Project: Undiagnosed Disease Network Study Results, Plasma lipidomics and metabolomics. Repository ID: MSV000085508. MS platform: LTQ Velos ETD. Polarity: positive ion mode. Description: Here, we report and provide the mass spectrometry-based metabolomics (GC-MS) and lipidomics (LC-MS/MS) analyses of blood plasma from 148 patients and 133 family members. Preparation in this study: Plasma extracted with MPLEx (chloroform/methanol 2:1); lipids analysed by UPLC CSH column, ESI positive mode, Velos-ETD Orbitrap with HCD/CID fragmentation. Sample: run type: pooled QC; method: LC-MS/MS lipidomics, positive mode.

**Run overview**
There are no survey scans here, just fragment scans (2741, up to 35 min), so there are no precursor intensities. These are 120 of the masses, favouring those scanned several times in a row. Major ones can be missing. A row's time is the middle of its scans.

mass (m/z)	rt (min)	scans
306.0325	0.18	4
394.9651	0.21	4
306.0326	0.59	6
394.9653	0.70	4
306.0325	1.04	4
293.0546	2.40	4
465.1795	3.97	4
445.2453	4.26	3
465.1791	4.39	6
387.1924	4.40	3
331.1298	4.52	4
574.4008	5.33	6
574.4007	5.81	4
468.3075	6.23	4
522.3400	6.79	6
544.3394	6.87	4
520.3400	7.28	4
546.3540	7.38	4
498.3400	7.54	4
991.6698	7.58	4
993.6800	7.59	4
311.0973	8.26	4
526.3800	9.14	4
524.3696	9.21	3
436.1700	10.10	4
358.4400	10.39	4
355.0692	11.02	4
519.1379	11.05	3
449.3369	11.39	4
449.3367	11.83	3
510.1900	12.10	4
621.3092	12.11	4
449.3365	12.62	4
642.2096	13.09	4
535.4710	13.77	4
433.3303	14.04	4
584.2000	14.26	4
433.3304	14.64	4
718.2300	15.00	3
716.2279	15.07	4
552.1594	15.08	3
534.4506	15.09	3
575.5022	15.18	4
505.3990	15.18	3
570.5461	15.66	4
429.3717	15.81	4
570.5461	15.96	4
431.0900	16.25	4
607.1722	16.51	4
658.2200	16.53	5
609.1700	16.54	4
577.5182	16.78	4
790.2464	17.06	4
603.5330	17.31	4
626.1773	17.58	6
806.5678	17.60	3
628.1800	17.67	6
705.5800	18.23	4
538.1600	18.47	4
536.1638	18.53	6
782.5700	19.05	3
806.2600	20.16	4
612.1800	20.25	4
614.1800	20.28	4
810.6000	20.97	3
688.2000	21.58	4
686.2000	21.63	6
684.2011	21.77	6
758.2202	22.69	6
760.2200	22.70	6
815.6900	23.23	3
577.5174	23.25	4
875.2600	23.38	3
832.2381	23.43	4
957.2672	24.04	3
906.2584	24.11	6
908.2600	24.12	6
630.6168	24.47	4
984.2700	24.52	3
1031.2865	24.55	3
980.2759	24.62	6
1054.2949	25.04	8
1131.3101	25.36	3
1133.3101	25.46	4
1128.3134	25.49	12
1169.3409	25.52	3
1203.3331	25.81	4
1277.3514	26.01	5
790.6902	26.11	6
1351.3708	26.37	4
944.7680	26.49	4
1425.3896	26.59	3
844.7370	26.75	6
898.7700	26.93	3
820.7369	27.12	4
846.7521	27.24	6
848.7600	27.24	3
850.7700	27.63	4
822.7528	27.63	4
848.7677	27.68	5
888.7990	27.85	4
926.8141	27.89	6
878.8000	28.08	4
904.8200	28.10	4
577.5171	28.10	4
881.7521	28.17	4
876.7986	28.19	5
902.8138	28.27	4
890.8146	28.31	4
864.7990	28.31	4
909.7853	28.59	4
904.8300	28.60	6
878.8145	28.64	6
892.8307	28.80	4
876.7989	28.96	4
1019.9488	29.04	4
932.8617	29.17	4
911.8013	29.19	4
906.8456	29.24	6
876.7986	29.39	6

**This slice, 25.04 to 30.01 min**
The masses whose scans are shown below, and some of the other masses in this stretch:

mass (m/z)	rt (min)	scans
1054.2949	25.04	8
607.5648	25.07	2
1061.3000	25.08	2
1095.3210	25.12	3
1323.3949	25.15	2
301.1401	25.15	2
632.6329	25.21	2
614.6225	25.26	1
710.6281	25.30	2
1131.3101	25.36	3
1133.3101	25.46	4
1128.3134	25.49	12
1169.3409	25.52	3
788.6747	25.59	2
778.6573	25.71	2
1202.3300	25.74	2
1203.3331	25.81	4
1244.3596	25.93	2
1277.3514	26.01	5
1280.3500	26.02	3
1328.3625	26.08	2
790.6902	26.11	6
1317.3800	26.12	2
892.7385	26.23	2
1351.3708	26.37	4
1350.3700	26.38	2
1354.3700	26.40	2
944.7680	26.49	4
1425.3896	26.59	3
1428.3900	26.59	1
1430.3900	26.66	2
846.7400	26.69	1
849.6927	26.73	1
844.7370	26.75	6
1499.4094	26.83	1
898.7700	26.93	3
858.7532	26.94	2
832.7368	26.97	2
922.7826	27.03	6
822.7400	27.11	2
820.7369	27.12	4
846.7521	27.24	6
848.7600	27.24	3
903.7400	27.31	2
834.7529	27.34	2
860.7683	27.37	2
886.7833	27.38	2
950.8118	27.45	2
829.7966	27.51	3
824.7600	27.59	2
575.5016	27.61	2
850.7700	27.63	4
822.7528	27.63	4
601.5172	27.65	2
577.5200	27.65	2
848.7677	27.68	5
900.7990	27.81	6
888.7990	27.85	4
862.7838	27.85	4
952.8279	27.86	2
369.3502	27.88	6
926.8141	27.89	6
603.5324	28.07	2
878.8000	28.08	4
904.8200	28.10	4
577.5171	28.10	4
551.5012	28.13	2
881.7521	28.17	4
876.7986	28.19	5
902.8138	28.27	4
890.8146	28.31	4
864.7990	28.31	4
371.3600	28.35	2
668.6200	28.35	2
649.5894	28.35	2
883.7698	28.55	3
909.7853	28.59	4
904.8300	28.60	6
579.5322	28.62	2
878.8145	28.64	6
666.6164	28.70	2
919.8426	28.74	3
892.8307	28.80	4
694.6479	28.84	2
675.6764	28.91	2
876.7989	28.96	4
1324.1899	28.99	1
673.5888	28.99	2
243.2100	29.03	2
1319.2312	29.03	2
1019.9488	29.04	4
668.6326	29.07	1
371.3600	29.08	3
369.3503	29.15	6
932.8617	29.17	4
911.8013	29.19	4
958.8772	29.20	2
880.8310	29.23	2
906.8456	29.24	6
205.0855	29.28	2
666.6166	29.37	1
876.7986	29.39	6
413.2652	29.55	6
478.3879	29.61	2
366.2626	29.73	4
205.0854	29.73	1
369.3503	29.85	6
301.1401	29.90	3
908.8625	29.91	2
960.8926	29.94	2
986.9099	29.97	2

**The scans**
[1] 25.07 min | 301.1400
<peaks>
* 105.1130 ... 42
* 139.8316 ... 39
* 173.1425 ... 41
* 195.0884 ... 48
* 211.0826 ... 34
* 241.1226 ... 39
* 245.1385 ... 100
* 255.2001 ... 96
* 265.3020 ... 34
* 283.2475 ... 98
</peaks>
Composition C16H22NaO4+; not identified further. This ion alone may not settle the call. Some main peaks are unassigned, so the spectrum may be mixed.

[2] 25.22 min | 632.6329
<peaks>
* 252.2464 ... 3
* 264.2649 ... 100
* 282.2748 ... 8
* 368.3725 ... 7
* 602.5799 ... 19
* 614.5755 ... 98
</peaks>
Best ion formula, uncertain: C42H82NO2+. A better scan would help confirm this. Some main peaks are unassigned, so the spectrum may be mixed.

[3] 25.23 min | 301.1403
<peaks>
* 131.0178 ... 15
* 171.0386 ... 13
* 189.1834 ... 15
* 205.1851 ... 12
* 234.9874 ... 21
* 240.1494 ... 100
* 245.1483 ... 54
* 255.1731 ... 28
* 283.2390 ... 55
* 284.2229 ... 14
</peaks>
Best ion formula, uncertain: C16H22NaO4+.

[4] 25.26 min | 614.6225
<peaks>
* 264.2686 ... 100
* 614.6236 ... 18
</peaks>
Likely the lipid Cer 42:1;O2 (C42H83NO3, [M+H-2H2O]+). Estimated probability 0.88.
Assigned peaks: 614.6236 precursor; 264.2686 C18H34N+

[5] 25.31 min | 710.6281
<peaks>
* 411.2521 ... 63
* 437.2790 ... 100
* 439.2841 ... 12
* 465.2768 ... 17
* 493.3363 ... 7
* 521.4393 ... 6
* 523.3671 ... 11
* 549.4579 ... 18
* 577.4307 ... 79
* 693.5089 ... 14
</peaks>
Composition C43H84NO6+; not identified further. A better scan would help confirm this. Some main peaks are unassigned, so the spectrum may be mixed.

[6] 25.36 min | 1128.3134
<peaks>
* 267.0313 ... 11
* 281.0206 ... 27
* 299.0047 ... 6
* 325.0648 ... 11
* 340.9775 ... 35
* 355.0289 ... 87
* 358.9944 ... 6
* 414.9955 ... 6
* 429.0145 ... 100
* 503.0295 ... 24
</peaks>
Likely siloxane background ion. A better scan would help confirm this. Estimated probability 0.93.

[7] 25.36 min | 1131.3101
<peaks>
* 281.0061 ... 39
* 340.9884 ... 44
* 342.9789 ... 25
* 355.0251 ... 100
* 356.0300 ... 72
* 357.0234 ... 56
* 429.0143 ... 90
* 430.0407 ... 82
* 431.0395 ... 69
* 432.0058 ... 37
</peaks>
Likely siloxane background ion. A better scan would help confirm this. Estimated probability 0.93.

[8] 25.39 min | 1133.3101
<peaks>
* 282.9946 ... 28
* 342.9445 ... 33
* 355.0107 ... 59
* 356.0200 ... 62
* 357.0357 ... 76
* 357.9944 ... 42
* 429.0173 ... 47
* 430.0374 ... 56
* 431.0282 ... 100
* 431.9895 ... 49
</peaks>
Likely siloxane background ion. A better scan would help confirm this. Estimated probability 0.93.

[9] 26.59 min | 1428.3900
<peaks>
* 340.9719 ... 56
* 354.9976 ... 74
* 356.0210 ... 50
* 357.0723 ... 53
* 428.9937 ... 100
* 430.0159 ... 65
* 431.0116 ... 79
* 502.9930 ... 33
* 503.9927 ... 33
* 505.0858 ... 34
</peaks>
Likely siloxane background ion. A better scan would help confirm this. Estimated probability 0.93.

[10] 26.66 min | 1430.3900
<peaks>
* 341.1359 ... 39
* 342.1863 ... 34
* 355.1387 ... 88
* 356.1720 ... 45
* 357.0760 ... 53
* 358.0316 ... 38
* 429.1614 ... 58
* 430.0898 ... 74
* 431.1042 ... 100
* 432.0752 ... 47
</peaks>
Likely siloxane background ion. A better scan would help confirm this. Estimated probability 0.86.

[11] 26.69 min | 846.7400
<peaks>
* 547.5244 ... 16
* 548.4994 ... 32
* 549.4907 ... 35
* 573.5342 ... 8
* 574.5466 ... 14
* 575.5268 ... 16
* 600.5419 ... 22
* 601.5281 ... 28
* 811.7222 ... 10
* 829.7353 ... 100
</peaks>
Best ion formula, uncertain: C53H98NO6+. What was isolated is the M+2 isotope of that ion.

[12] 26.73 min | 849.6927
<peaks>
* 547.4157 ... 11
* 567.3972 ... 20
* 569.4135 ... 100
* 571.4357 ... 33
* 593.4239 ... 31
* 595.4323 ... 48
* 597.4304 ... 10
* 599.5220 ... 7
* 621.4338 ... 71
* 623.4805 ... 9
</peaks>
Composition C53H94NaO6+; not identified further. A better scan would help confirm this.

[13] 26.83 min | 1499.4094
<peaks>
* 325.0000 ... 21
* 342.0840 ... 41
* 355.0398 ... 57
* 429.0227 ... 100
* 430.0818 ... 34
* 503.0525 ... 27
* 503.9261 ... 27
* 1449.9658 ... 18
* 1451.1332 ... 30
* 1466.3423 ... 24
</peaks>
Likely siloxane background ion. A better scan would help confirm this. Estimated probability 0.93.

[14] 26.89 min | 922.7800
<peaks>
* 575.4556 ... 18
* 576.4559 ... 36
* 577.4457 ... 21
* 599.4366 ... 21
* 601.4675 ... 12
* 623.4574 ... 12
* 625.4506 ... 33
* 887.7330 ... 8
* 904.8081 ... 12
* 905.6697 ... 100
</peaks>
Best ion formula, uncertain: C59H104NO6+. A better scan would help confirm this. Some main peaks are unassigned, so the spectrum may be mixed.

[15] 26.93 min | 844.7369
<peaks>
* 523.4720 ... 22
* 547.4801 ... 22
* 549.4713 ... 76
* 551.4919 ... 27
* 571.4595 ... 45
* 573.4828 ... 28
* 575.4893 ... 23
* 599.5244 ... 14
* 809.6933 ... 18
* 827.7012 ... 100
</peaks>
Composition C53H98NO6+; not identified further.

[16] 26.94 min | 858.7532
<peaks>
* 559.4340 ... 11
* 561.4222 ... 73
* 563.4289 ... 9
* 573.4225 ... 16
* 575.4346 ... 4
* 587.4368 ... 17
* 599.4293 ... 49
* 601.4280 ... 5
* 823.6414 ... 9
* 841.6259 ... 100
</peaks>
Composition C54H100NO6+; not identified further. A better scan would help confirm this. Some main peaks are unassigned, so the spectrum may be mixed.

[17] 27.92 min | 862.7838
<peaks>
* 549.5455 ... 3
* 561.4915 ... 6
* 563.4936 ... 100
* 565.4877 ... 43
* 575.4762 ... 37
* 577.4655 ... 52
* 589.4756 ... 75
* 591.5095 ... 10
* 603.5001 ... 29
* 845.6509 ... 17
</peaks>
Best ion formula, uncertain: C54H104NO6+.

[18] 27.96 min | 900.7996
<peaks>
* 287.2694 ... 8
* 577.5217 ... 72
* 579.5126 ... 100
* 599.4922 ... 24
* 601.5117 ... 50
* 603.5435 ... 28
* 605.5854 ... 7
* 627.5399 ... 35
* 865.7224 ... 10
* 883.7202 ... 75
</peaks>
Composition C57H106NO6+; not identified further. A better scan would help confirm this.

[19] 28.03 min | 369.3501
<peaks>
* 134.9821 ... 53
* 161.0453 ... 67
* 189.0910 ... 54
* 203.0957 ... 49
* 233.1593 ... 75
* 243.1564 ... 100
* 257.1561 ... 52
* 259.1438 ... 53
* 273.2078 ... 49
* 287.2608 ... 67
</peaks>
Composition C27H45+; not identified further. A better scan would help confirm this. Some main peaks are unassigned, so the spectrum may be mixed.

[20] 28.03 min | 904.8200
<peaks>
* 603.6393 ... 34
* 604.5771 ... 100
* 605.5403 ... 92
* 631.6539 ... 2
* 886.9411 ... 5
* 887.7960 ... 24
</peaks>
Best ion formula, uncertain: C57H108NO6+. What was isolated is the M+2 isotope of that ion.

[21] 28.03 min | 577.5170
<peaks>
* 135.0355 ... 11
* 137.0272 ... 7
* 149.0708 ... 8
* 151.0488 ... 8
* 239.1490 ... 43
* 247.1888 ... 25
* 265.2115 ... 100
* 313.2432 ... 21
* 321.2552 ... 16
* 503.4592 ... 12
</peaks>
Best ion formula, uncertain: C37H69O4+. A better scan would help confirm this. Some main peaks are unassigned, so the spectrum may be mixed.

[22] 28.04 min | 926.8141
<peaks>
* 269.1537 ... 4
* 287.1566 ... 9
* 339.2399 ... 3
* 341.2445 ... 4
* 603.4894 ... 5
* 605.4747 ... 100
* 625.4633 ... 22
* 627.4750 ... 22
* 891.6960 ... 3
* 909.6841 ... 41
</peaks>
Best ion formula, uncertain: C59H108NO6+.

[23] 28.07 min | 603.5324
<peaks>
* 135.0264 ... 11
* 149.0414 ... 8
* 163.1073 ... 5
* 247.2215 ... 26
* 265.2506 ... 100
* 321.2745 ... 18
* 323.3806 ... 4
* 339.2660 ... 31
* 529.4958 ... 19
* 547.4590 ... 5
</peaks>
Best ion formula, uncertain: C39H71O4+.

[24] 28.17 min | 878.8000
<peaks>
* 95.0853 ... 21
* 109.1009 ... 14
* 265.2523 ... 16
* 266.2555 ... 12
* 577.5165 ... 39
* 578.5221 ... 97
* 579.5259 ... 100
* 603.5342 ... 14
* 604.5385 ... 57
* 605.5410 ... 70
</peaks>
Fragments with one fitting formula: 109.1009 C8H13+, 95.0853 C7H11+.

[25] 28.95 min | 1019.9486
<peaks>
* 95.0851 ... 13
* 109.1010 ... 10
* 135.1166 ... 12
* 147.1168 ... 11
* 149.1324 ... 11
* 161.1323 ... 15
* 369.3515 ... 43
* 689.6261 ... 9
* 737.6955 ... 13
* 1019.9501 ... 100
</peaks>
Likely formula C72H122O2 ([M+H]+, ion C72H123O2+). A better scan would help confirm this. Estimated probability 0.71.
Assigned peaks: 1019.9501 precursor; 737.6955 C54H89+; 369.3515 C27H45+; 161.1323 C12H17+; 149.1324 C11H17+; 147.1168 C11H15+; 135.1166 C10H15+; 109.1010 C8H13+; 95.0851 C7H11+
Possible structures for C72H122O2 [M+H]+ (probability): CC(C)CCCC(C)C1CCC2C3CC=C4CC(CCCCCCCCC=CCCCCCCCC(=O)OC5CCC6(C)C(=CCC7C6CCC6(C)C(C(C)CCCC(C)C)CCC76)C5)CCC4(C)C3CCC12C: 0.25; none of these: 0.75

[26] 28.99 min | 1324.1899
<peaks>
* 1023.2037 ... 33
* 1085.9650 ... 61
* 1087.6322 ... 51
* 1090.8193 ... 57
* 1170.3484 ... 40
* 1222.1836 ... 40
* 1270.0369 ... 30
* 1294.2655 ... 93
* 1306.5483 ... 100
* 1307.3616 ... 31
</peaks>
Best ion formula, uncertain: C90H156NaO4+. This ion alone may not settle the call.

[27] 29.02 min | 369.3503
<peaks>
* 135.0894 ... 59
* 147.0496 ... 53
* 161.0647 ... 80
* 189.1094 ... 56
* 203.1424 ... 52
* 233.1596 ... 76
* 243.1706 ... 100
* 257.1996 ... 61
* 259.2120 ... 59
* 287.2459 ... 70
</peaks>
Best ion formula, uncertain: C27H45+. A better scan would help confirm this. Some main peaks are unassigned, so the spectrum may be mixed.

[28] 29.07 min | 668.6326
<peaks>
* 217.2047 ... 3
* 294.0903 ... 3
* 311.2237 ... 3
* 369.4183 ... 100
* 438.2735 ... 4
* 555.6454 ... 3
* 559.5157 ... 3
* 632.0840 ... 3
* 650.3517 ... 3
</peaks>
Composition C45H82NO2+; not identified further. A better scan would help confirm this. Some main peaks are unassigned, so the spectrum may be mixed.

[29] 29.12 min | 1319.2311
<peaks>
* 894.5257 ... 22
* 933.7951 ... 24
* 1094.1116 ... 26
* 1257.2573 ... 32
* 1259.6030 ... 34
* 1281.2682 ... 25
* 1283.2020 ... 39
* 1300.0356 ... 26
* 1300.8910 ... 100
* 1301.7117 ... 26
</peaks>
Best ion formula, uncertain: C90H160NO4+. This ion alone may not settle the call.

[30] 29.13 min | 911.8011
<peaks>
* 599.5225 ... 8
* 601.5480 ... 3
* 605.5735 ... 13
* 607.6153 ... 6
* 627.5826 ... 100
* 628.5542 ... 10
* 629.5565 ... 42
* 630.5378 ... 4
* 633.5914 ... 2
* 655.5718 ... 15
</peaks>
Composition C57H108NaO6+; not identified further. A better scan would help confirm this. Some main peaks are unassigned, so the spectrum may be mixed.

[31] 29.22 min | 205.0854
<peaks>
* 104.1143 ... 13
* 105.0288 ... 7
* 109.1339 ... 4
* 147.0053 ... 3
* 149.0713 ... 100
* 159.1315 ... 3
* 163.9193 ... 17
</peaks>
Best ion formula, uncertain: C12H13O3+. A better scan would help confirm this. Some main peaks are unassigned, so the spectrum may be mixed.

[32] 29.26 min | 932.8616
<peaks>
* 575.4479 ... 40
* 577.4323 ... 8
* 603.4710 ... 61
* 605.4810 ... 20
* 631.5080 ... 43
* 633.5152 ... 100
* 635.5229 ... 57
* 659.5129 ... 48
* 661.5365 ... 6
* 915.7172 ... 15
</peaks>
Composition C59H114NO6+; not identified further. A better scan would help confirm this. Some main peaks are unassigned, so the spectrum may be mixed.

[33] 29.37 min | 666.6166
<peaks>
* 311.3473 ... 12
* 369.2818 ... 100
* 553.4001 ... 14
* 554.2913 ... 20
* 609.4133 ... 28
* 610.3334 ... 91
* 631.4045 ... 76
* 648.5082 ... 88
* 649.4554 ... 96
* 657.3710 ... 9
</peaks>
Best ion formula, uncertain: C45H80NO2+. A better scan would help confirm this. Some main peaks are unassigned, so the spectrum may be mixed.

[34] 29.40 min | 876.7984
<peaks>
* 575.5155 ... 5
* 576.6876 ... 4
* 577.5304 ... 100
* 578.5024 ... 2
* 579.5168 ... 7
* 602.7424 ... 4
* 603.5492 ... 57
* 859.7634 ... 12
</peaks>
Composition C55H106NO6+; not identified further. A better scan would help confirm this.

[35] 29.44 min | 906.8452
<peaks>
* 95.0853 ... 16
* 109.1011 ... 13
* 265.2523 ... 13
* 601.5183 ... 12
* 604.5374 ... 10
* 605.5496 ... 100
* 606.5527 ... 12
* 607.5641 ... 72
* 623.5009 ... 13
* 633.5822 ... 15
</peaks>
Level 3: TG 54:1 | C57H108O6 | [M+NH4]+.
Assigned peaks: 633.5822 C41H77O4+; 607.5641 C39H75O4+; 605.5496 C39H73O4+; 265.2523 C18H33O+; 109.1011 C8H13+; 95.0853 C7H11+

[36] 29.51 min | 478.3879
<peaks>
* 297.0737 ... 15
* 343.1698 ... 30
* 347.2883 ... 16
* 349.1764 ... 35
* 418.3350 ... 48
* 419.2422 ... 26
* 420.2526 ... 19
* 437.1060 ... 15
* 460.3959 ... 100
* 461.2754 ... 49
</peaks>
Best ion formula, uncertain: C29H52NO4+. A better scan would help confirm this. Some main peaks are unassigned, so the spectrum may be mixed.

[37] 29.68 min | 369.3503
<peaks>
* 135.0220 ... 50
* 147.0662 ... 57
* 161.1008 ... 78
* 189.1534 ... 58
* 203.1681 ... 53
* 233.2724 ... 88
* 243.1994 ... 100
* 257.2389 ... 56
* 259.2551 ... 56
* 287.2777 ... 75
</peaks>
Composition C27H45+; not identified further. A better scan would help confirm this. Some main peaks are unassigned, so the spectrum may be mixed.

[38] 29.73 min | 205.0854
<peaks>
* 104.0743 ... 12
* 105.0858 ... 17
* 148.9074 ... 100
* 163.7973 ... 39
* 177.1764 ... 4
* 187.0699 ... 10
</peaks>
Best ion formula, uncertain: C12H13O3+. A better scan would help confirm this. Some main peaks are unassigned, so the spectrum may be mixed.

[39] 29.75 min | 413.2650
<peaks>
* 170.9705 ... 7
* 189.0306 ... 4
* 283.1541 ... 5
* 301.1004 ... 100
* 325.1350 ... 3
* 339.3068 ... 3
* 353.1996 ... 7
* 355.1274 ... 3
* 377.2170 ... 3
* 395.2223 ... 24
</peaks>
Composition C24H38NaO4+; not identified further. This ion alone may not settle the call. Some main peaks are unassigned, so the spectrum may be mixed.

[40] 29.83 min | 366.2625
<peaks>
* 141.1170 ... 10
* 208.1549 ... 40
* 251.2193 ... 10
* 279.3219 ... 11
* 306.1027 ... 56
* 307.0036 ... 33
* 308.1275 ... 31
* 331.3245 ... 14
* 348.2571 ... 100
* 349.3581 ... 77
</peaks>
Best ion formula, uncertain: C21H36NO4+. Some main peaks are unassigned, so the spectrum may be mixed.

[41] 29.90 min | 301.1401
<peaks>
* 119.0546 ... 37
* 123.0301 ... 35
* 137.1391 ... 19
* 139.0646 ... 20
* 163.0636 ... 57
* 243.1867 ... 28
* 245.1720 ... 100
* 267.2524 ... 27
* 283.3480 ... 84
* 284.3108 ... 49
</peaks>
Best ion formula, uncertain: C16H22NaO4+. A better scan would help confirm this. Some main peaks are unassigned, so the spectrum may be mixed.

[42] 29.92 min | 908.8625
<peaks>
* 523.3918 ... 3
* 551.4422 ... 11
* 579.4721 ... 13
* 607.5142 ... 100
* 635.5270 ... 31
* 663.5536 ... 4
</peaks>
Composition C57H114NO6+; not identified further. A better scan would help confirm this. Some main peaks are unassigned, so the spectrum may be mixed.

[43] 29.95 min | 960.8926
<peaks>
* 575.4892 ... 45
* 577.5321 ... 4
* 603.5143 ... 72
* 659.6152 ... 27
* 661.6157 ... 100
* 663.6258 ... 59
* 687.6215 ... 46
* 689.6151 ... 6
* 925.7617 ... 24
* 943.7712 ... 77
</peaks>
Composition C61H118NO6+; not identified further.

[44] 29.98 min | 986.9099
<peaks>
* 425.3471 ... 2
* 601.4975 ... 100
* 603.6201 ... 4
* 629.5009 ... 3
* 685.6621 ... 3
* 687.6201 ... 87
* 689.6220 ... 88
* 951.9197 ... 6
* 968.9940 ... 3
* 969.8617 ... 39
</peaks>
Composition C63H120NO6+; not identified further. A better scan would help confirm this. Some main peaks are unassigned, so the spectrum may be mixed.

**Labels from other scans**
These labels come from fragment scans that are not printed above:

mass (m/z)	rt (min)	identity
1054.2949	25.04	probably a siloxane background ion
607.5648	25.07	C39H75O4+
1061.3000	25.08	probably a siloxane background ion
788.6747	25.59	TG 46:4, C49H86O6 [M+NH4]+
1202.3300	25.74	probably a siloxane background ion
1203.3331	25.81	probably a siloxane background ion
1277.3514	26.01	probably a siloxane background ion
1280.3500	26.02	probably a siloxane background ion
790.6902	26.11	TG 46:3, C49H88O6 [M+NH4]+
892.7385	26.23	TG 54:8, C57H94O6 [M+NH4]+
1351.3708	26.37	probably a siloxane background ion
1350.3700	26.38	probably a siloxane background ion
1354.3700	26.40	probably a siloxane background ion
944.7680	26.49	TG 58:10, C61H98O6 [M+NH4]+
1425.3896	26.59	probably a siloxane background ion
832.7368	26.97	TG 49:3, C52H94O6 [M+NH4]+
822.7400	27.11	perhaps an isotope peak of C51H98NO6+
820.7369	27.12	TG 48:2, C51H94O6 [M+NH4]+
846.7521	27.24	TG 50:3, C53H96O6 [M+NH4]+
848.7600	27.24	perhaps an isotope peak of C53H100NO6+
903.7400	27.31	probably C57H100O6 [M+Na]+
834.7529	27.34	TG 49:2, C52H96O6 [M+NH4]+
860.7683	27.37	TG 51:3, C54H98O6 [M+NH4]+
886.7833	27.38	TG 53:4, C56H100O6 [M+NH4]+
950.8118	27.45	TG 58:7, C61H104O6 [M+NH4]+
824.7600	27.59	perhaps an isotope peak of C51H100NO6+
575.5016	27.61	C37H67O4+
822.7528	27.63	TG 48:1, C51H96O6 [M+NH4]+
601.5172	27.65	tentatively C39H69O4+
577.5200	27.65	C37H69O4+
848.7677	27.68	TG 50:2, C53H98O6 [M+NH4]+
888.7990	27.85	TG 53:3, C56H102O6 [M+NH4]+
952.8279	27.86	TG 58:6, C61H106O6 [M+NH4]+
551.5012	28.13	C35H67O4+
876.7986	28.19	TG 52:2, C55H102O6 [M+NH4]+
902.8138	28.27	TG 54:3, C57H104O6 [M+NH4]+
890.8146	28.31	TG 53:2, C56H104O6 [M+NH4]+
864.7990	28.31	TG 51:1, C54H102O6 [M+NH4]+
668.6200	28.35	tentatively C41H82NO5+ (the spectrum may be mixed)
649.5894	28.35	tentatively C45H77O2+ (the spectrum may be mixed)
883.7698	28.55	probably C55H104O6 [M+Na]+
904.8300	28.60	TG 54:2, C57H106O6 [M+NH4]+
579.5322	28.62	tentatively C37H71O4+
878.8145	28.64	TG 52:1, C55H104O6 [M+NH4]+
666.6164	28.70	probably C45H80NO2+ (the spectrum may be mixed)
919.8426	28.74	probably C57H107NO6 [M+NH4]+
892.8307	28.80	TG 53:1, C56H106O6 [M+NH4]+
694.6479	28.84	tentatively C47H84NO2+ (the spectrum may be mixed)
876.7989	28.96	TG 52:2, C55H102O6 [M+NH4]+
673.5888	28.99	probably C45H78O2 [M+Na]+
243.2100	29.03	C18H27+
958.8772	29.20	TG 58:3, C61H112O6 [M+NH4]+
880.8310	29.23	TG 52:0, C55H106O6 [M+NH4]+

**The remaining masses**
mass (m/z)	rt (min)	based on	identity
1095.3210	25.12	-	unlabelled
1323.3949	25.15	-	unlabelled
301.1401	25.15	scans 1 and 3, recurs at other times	probably C16H22NaO4+ (the spectrum may be mixed) (perhaps background, or a peak's tail)
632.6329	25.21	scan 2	tentatively C42H82NO2+ (the spectrum may be mixed)
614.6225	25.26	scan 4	likely Cer 42:1;O2, C42H83NO3 [M+H-2H2O]+
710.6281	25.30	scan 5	probably C43H84NO6+ (the spectrum may be mixed)
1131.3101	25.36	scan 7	probably a siloxane background ion
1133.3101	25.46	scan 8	probably a siloxane background ion
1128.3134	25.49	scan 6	probably a siloxane background ion
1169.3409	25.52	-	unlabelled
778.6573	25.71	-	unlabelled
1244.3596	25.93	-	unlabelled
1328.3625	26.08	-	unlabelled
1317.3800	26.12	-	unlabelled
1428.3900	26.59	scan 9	probably a siloxane background ion
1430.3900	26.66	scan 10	probably a siloxane background ion
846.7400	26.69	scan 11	perhaps an isotope peak of C53H98NO6+
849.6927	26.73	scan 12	probably C53H94NaO6+
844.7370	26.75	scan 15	probably C53H98NO6+
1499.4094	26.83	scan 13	probably a siloxane background ion
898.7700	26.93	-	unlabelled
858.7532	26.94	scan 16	probably C54H100NO6+ (the spectrum may be mixed)
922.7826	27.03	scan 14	tentatively C59H104NO6+ (the spectrum may be mixed)
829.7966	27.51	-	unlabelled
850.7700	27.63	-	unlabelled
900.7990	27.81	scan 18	probably C57H106NO6+
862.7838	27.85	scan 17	tentatively C54H104NO6+
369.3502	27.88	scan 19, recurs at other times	probably C27H45+ (the spectrum may be mixed) (perhaps background, or a peak's tail)
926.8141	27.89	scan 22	tentatively C59H108NO6+
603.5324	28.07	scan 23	tentatively C39H71O4+
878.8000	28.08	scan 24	unlabelled
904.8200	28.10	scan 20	perhaps an isotope peak of C57H108NO6+
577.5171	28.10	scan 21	tentatively C37H69O4+ (the spectrum may be mixed)
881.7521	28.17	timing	probably [M+Na]+ of the molecule that gives 876.7986 (TG 52:2)
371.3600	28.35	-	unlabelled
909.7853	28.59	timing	probably [M+Na]+ of the molecule that gives 904.8300 (TG 54:2)
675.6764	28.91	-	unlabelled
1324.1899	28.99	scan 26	tentatively C90H156NaO4+
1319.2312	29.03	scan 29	tentatively C90H160NO4+
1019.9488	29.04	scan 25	probably C72H122O2 [M+H]+
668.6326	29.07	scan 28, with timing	probably [M+NH4]+ of the molecule that gives 673.5888 (C45H78O2)
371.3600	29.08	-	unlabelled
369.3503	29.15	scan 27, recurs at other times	tentatively C27H45+ (the spectrum may be mixed) (perhaps background, or a peak's tail)
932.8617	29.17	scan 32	probably C59H114NO6+ (the spectrum may be mixed)
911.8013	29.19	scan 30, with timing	probably [M+Na]+ of the molecule that gives 906.8456 (TG 54:1)
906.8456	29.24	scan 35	TG 54:1, C57H108O6 [M+NH4]+
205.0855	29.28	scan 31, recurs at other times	tentatively C12H13O3+ (the spectrum may be mixed) (perhaps background, or a peak's tail)
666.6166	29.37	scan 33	tentatively C45H80NO2+ (the spectrum may be mixed)
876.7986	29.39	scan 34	probably C55H106NO6+
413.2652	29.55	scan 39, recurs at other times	probably C24H38NaO4+ (the spectrum may be mixed) (perhaps background, or a peak's tail)
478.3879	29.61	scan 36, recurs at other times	tentatively C29H52NO4+ (the spectrum may be mixed) (perhaps background, or a peak's tail)
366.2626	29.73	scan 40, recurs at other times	tentatively C21H36NO4+ (the spectrum may be mixed) (perhaps background, or a peak's tail)
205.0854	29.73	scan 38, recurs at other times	tentatively C12H13O3+ (the spectrum may be mixed) (perhaps background, or a peak's tail)
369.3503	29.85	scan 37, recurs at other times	probably C27H45+ (the spectrum may be mixed) (perhaps background, or a peak's tail)
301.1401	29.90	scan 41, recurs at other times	tentatively C16H22NaO4+ (the spectrum may be mixed) (perhaps background, or a peak's tail)
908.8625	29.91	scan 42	probably C57H114NO6+ (the spectrum may be mixed)
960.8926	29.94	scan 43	probably C61H118NO6+
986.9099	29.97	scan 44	probably C63H120NO6+ (the spectrum may be mixed)

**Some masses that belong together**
- At 28.19 min, 2 masses probably come from one molecule, TG 52:2 (C55H102O6): 876.7986 [M+NH4]+ and 881.7521 [M+Na]+.
- At 28.60 min, 2 masses probably come from one molecule, TG 54:2 (C57H106O6): 904.8300 [M+NH4]+ and 909.7853 [M+Na]+.
- At 28.99 min, 2 masses probably come from one molecule, C45H78O2: 673.5888 [M+Na]+ and 668.6326 [M+NH4]+.
- At 29.24 min, 2 masses probably come from one molecule, TG 54:1 (C57H108O6): 906.8456 [M+NH4]+ and 911.8013 [M+Na]+.